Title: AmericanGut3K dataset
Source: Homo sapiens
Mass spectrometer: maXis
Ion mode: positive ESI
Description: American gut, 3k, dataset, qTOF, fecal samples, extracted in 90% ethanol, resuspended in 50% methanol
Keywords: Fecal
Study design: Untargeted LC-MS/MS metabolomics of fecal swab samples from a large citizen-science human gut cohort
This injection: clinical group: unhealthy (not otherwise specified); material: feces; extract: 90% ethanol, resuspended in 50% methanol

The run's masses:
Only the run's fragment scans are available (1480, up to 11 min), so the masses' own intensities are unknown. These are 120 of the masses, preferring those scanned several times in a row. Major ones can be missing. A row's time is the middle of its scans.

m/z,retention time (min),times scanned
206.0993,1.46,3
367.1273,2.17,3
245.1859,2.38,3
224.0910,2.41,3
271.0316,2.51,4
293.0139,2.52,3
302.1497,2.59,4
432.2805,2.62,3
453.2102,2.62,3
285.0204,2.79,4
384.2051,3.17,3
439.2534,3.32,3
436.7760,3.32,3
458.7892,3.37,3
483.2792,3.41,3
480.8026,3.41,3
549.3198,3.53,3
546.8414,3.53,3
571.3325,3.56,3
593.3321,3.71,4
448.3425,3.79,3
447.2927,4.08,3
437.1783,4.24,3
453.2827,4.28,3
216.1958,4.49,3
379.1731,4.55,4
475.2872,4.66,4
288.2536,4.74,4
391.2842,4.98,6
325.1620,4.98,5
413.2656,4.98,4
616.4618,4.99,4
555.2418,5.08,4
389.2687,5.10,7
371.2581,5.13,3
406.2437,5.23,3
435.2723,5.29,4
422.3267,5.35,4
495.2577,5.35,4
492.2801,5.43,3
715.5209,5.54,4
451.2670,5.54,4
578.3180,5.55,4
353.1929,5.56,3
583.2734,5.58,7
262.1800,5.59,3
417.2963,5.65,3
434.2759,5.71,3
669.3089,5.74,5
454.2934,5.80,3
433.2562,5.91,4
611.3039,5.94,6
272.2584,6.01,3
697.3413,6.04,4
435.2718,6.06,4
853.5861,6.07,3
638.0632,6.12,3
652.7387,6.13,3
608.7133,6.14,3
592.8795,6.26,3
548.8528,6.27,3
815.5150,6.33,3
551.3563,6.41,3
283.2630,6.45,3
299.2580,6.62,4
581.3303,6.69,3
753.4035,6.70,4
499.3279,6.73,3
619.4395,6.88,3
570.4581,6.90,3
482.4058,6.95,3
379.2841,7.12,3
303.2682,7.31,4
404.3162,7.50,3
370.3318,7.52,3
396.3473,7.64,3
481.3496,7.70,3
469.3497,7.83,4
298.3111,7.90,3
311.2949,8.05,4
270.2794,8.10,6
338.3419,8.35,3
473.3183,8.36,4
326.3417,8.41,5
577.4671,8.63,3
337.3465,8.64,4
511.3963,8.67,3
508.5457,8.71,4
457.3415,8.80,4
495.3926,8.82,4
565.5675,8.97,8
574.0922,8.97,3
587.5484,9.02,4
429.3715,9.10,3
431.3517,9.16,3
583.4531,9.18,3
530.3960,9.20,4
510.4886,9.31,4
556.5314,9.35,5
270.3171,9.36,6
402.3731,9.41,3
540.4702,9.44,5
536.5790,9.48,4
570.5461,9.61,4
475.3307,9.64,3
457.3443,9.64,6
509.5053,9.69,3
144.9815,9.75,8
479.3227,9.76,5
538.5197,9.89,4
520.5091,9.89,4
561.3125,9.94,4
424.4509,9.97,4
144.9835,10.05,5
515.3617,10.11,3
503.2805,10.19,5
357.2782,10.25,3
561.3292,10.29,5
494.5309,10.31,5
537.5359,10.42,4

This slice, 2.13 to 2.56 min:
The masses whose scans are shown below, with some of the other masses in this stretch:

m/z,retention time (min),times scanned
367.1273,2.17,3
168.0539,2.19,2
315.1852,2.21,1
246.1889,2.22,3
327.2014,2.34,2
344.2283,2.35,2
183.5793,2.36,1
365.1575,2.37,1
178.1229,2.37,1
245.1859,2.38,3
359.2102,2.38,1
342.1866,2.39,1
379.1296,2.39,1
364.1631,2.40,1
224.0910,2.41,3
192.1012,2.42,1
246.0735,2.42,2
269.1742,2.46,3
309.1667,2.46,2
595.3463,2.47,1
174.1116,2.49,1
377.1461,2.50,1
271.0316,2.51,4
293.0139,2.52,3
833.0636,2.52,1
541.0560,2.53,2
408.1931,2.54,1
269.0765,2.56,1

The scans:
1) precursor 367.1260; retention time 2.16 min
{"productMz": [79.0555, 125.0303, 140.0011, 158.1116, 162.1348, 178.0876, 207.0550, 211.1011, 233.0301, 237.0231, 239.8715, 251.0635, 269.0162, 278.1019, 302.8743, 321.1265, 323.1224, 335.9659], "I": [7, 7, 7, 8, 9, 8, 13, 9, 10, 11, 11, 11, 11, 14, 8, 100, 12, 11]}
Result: Ion formula probably C20H19N2O5+. This scan alone may not settle the call.

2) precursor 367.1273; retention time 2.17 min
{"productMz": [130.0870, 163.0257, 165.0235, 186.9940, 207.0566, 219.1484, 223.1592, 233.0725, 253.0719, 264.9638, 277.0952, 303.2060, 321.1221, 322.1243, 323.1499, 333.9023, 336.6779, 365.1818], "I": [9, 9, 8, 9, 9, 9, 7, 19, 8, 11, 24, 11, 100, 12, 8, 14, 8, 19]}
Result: C20H19N2O5+; most likely C20H18N2O5 as [M+H]+. No structure assigned. This scan alone may not settle the call.
Peak formulas, by exact mass: 130.0870: C6H12NO2+ | 277.0952: C17H13N2O2+ loss of C3H6O3 | 321.1221: C19H17N2O3+ loss of CH2O2

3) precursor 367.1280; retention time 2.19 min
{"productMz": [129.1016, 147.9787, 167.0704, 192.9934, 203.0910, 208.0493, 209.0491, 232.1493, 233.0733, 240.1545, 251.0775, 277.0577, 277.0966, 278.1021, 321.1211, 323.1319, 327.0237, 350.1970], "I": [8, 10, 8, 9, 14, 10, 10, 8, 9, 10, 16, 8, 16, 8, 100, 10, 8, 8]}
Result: Ion formula probably C20H19N2O5+.
Peak formulas, by exact mass: 167.0704: C9H11O3+ | 251.0775: C12H13NO5+• | 277.0966: C17H13N2O2+ loss of C3H6O3 | 321.1211: C19H17N2O3+ loss of CH2O2

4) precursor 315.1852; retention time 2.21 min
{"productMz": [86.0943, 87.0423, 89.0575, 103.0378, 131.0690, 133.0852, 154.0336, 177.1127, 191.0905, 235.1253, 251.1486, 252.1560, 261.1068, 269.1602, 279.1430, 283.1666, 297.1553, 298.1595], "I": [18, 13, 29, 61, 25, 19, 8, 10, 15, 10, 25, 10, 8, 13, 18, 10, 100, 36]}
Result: Reads as magnesium adduct ion (MgC15H31O3S+).

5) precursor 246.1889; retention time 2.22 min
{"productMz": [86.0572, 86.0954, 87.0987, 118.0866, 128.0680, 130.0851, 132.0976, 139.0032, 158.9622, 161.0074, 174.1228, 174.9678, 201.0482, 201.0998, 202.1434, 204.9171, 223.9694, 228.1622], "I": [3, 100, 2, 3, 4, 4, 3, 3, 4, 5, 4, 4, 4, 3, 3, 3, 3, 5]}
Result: Ion formula probably C12H25N2O3+. What was isolated is the M+1 isotope of that ion.

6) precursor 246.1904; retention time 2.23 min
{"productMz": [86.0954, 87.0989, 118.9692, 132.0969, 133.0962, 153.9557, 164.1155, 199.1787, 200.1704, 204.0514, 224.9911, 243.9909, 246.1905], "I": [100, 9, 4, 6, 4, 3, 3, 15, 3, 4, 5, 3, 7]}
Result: Ion formula probably C12H25N2O3+. What was isolated is the M+1 isotope of that ion.

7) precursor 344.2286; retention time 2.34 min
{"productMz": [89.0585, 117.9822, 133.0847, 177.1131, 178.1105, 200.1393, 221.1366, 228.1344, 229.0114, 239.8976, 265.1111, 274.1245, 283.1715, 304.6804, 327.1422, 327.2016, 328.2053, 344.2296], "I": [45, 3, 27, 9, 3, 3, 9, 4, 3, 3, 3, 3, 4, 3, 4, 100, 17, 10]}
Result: Likely heptaethylene glycol, OCCOCCOCCOCCOCCOCCOCCO (C14H30O8, [M+NH4]+). This scan alone may not settle the call.
Peak formulas, by exact mass: 89.0585: C4H9O2+ from *CCOCCO | 133.0847: C6H13O3+ from *CCOCCOCCO | 327.2016: C14H31O8+ loss of NH3 | 344.2296: precursor
Candidates for C14H30O8 [M+NH4]+, with the chance of each: heptaethylene glycol, OCCOCCOCCOCCOCCOCCOCCO 0.89 | not listed 0.11

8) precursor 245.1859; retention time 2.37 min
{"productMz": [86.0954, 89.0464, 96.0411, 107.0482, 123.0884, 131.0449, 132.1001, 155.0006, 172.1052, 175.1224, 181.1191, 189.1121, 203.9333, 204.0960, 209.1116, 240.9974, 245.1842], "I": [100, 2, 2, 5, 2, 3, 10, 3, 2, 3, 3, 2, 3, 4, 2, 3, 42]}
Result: C12H25N2O3+; most likely C12H24N2O3 as [M+H]+. No structure assigned.
Peak formulas, by exact mass: 86.0954: C5H12N+ | 107.0482: C7H7O+ | 245.1842: precursor
Candidates for C12H24N2O3 [M+H]+, with the chance of each: Leucylleucine, CC(C)CC(N)C(=O)NC(CC(C)C)C(=O)O 0.29 | H-Leu-Ile-OH, CCC(C)C(NC(=O)C(N)CC(C)C)C(=O)O 0.10 | H-Ile-Leu-OH, CCC(C)C(N)C(=O)NC(CC(C)C)C(=O)O 0.04 | not listed 0.57

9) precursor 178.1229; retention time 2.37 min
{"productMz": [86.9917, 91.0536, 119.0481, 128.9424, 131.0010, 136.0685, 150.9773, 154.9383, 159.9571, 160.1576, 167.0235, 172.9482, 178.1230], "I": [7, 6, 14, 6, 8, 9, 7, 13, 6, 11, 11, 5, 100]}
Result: Ion formula probably C11H16NO+.

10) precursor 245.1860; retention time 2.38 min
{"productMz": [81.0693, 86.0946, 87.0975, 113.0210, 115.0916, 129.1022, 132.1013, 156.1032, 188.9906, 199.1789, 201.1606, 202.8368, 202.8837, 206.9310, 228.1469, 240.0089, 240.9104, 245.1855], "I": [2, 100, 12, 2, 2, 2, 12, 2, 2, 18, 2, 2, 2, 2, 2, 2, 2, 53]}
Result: Ion formula C12H25N2O3+; adduct and structure open. This scan alone may not settle the call. Much of the strong signal is not assigned to this ion.

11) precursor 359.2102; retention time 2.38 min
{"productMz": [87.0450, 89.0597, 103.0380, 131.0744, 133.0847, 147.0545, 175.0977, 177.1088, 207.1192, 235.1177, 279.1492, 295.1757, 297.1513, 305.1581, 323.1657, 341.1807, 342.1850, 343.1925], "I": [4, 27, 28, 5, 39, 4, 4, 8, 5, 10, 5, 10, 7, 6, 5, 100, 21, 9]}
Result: Reads as magnesium adduct ion (MgC17H35O4S+).

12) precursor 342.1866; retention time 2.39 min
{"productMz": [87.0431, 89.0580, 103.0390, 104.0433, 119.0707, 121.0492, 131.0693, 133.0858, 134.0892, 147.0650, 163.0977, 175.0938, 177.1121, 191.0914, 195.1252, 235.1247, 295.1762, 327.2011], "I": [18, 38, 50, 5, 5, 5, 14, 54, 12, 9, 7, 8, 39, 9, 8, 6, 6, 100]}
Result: Reads as magnesium adduct ion (MgC18H28N3S+).

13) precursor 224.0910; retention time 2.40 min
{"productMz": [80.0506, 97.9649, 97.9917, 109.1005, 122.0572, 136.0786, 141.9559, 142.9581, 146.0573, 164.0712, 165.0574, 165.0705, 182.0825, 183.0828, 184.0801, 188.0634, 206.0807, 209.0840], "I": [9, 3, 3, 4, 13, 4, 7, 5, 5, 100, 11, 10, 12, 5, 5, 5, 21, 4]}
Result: Ion formula probably C11H14NO4+. This scan alone may not settle the call.
Peak formulas, by exact mass: 109.1005: C8H13+ | 164.0712: C9H10NO2+ loss of C2H4O2 | 206.0807: C11H12NO3+ loss of H2O

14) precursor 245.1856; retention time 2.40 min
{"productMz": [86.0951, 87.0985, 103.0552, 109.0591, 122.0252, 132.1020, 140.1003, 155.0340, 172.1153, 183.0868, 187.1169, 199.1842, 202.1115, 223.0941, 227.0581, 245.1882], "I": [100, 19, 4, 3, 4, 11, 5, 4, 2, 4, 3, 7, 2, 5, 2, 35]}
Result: Ion formula C12H25N2O3+; adduct and structure open. This scan alone may not settle the call.

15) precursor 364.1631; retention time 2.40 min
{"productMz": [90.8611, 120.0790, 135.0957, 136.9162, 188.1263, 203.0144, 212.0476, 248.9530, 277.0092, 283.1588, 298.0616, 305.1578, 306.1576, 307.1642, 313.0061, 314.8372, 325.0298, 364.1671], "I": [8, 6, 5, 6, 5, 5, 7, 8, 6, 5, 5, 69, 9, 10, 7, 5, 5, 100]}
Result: Ion formula probably C21H22N3O3+. This scan alone may not settle the call.

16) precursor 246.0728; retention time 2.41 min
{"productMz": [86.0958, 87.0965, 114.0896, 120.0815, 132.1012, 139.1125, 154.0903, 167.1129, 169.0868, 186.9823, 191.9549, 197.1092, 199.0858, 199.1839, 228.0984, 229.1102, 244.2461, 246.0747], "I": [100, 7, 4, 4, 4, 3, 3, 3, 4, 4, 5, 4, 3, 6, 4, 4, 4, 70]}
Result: Ion formula probably C11H13NNaO4+. This ion alone may not settle the call.

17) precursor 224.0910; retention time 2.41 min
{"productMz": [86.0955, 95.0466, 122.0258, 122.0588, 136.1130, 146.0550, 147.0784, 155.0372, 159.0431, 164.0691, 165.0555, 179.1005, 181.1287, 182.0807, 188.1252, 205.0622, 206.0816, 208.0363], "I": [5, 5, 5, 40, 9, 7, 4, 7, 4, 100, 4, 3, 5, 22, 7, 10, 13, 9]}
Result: Ion formula C11H14NO4+; adduct and structure open. This scan alone may not settle the call.

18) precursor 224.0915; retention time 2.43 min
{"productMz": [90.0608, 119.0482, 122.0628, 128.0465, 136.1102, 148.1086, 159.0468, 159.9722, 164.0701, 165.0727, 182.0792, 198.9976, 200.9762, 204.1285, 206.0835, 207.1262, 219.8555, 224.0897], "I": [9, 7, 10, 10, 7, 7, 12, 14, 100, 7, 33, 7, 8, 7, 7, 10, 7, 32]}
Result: C11H14NO4+; most likely C11H13NO4 as [M+H]+. No structure assigned.
Peak formulas, by exact mass: 119.0482: C8H7O+ | 164.0701: C9H10NO2+ loss of C2H4O2 | 224.0897: precursor

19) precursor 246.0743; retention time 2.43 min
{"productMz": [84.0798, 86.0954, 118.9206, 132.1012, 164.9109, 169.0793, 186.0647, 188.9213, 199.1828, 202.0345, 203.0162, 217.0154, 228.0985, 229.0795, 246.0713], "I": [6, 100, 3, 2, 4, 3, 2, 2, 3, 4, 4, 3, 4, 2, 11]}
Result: Elutes with scan 18, and the two masses fit one molecule, C11H13NO4, as [M+H]+ there and [M+Na]+ here. From this scan alone: Ion formula probably C13H12NO4+. May be an in-source fragment.

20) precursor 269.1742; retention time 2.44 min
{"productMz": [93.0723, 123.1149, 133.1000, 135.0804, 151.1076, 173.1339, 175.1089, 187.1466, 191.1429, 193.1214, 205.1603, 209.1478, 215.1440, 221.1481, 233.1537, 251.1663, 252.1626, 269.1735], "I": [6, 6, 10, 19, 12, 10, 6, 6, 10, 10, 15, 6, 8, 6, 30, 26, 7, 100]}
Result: C15H25O4+; most likely C15H24O4 as [M+H]+. No structure assigned.

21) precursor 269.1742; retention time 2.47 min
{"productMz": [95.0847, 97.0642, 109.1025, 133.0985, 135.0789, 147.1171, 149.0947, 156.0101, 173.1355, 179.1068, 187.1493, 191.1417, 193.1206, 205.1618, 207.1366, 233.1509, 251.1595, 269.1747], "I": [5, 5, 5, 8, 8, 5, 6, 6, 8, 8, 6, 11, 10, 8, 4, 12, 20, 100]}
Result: Ion formula C15H25O4+; adduct and structure open. This scan alone may not settle the call.

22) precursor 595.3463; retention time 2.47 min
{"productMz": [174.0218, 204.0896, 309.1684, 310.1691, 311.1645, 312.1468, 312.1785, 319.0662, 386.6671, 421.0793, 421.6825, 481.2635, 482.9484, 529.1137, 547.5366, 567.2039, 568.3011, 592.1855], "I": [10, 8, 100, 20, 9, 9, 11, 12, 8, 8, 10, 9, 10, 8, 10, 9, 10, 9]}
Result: Ion formula probably C30H52NaO10+. This scan alone may not settle the call.
Peak formulas, by exact mass: 311.1645: C20H23O3+ | 319.0662: C12H15O10+

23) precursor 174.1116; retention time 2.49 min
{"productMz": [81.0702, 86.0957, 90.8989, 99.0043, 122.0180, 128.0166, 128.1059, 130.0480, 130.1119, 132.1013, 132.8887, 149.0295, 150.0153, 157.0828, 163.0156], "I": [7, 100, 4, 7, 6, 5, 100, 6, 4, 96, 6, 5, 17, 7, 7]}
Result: Ion formula probably C8H16NO3+. This scan alone may not settle the call.
Peak formulas, by exact mass: 81.0702: C6H9+ loss of C2H7NO3 | 86.0957: C5H12N+ loss of C3H4O3 | 128.1059: C7H14NO+ loss of CH2O2 | 132.1013: C6H14NO2+ loss of C2H2O
Candidates for C8H15NO3 [M+H]+, with the chance of each: N-acetyl-l-leucine, CC(=O)NC(CC(C)C)C(=O)O 0.33 | N-Acetyl-allo-isoleucine, CCC(C)C(NC(C)=O)C(=O)O 0.06 | not listed 0.61

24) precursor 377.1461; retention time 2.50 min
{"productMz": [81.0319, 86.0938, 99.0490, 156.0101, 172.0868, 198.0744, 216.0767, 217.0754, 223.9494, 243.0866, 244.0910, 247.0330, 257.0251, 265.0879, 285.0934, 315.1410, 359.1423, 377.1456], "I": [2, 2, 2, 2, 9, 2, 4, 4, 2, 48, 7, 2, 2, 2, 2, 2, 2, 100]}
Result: Tentatively Riboflavin, Cc1cc2nc3c(=O)[nH]c(=O)nc-3n(CC(O)C(O)C(O)CO)c2cc1C (C17H20N4O6, [M+H]+). Class: Pteridines and derivatives.
Peak formulas, by exact mass: 172.0868: C10H10N3+ | 216.0767: C11H10N3O2+ | 217.0754: C15H9N2+ | 247.0330: C11H7N2O5+ | 377.1456: precursor
Candidates for C17H20N4O6 [M+H]+, with the chance of each: Riboflavin, Cc1cc2nc3c(=O)[nH]c(=O)nc-3n(CC(O)C(O)C(O)CO)c2cc1C 0.58 | Cc1ccc2c(nc3c(=O)[nH]c(=O)nc-3n2CC(O)C(O)C(O)CO)c1C 0.10 | Cc1cc2nc3[nH]c(=O)n(CC(O)C(O)C(O)CO)c(=O)c3nc2cc1C 0.05 | not listed 0.27

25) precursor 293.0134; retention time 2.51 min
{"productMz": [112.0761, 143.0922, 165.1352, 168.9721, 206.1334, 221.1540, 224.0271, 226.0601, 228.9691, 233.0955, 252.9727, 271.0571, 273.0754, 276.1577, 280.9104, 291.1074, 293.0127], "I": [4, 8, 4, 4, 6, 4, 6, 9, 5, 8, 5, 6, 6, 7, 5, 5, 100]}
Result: Ion formula C9H10N4NaO2S2+; adduct and structure open. This ion alone may not settle the call.

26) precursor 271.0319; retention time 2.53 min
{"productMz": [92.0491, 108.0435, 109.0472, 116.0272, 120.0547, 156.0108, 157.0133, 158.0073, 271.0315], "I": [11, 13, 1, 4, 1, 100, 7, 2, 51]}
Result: Putatively sulfamethizole (C9H10N4O2S2, [M+H]+): Cc1nnc(NS(=O)(=O)c2ccc(N)cc2)s1.
Peak formulas, by exact mass: 92.0491: C6H6N+ from *c1ccc(N)cc1 | 108.0435: C6H6NO+ | 116.0272: C3H6N3S+ | 156.0108: C6H6NO2S+ from *S(=O)(=O)c1ccc(N)cc1 | 271.0315: precursor

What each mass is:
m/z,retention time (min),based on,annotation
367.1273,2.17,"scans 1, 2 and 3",probably C20H18N2O5 [M+H]+
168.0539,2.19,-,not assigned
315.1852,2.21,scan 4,probably a magnesium adduct ion
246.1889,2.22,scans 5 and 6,perhaps an isotope peak of C12H25N2O3+
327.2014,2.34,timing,"probably [M+H]+ of the molecule that gives 344.2283 (likely heptaethylene glycol), usually a lab contaminant"
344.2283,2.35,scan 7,"likely heptaethylene glycol, C14H30O8 [M+NH4]+, usually a lab contaminant"
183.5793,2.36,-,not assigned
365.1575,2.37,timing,"probably [M+K]+ of the molecule that gives 344.2283 (likely heptaethylene glycol), usually a lab contaminant"
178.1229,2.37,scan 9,tentatively C11H16NO+
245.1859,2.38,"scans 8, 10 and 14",probably C12H24N2O3 [M+H]+
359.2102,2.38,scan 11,probably a magnesium adduct ion
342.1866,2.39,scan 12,probably a magnesium adduct ion
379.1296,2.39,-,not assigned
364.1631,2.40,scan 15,tentatively C21H22N3O3+
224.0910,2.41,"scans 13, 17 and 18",probably C11H13NO4 [M+H]+
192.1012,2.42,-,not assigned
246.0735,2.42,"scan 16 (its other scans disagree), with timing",probably [M+Na]+ of the molecule that gives 224.0910 (C11H13NO4)
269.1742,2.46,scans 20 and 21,probably C15H24O4 [M+H]+
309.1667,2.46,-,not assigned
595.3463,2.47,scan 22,tentatively C30H52NaO10+
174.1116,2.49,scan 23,tentatively C8H16NO3+
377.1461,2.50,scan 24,"tentatively Riboflavin, C17H20N4O6 [M+H]+"
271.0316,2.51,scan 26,"putatively sulfamethizole, C9H10N4O2S2 [M+H]+, often an added standard"
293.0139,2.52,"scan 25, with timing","probably [M+Na]+ of the molecule that gives 271.0316 (putatively sulfamethizole), often an added standard"
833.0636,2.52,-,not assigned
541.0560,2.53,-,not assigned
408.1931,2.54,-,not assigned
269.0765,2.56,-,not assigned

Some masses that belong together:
- At 2.35 min, 3 masses probably come from one molecule, likely heptaethylene glycol (C14H30O8), usually a lab contaminant: 344.2283 [M+NH4]+, 327.2014 [M+H]+ and 365.1575 [M+K]+.
- At 2.41 min, 2 masses probably come from one molecule, C11H13NO4: 224.0910 [M+H]+ and 246.0735 [M+Na]+.
- At 2.51 min, 2 masses probably come from one molecule, putatively sulfamethizole (C9H10N4O2S2), often an added standard: 271.0316 [M+H]+ and 293.0139 [M+Na]+.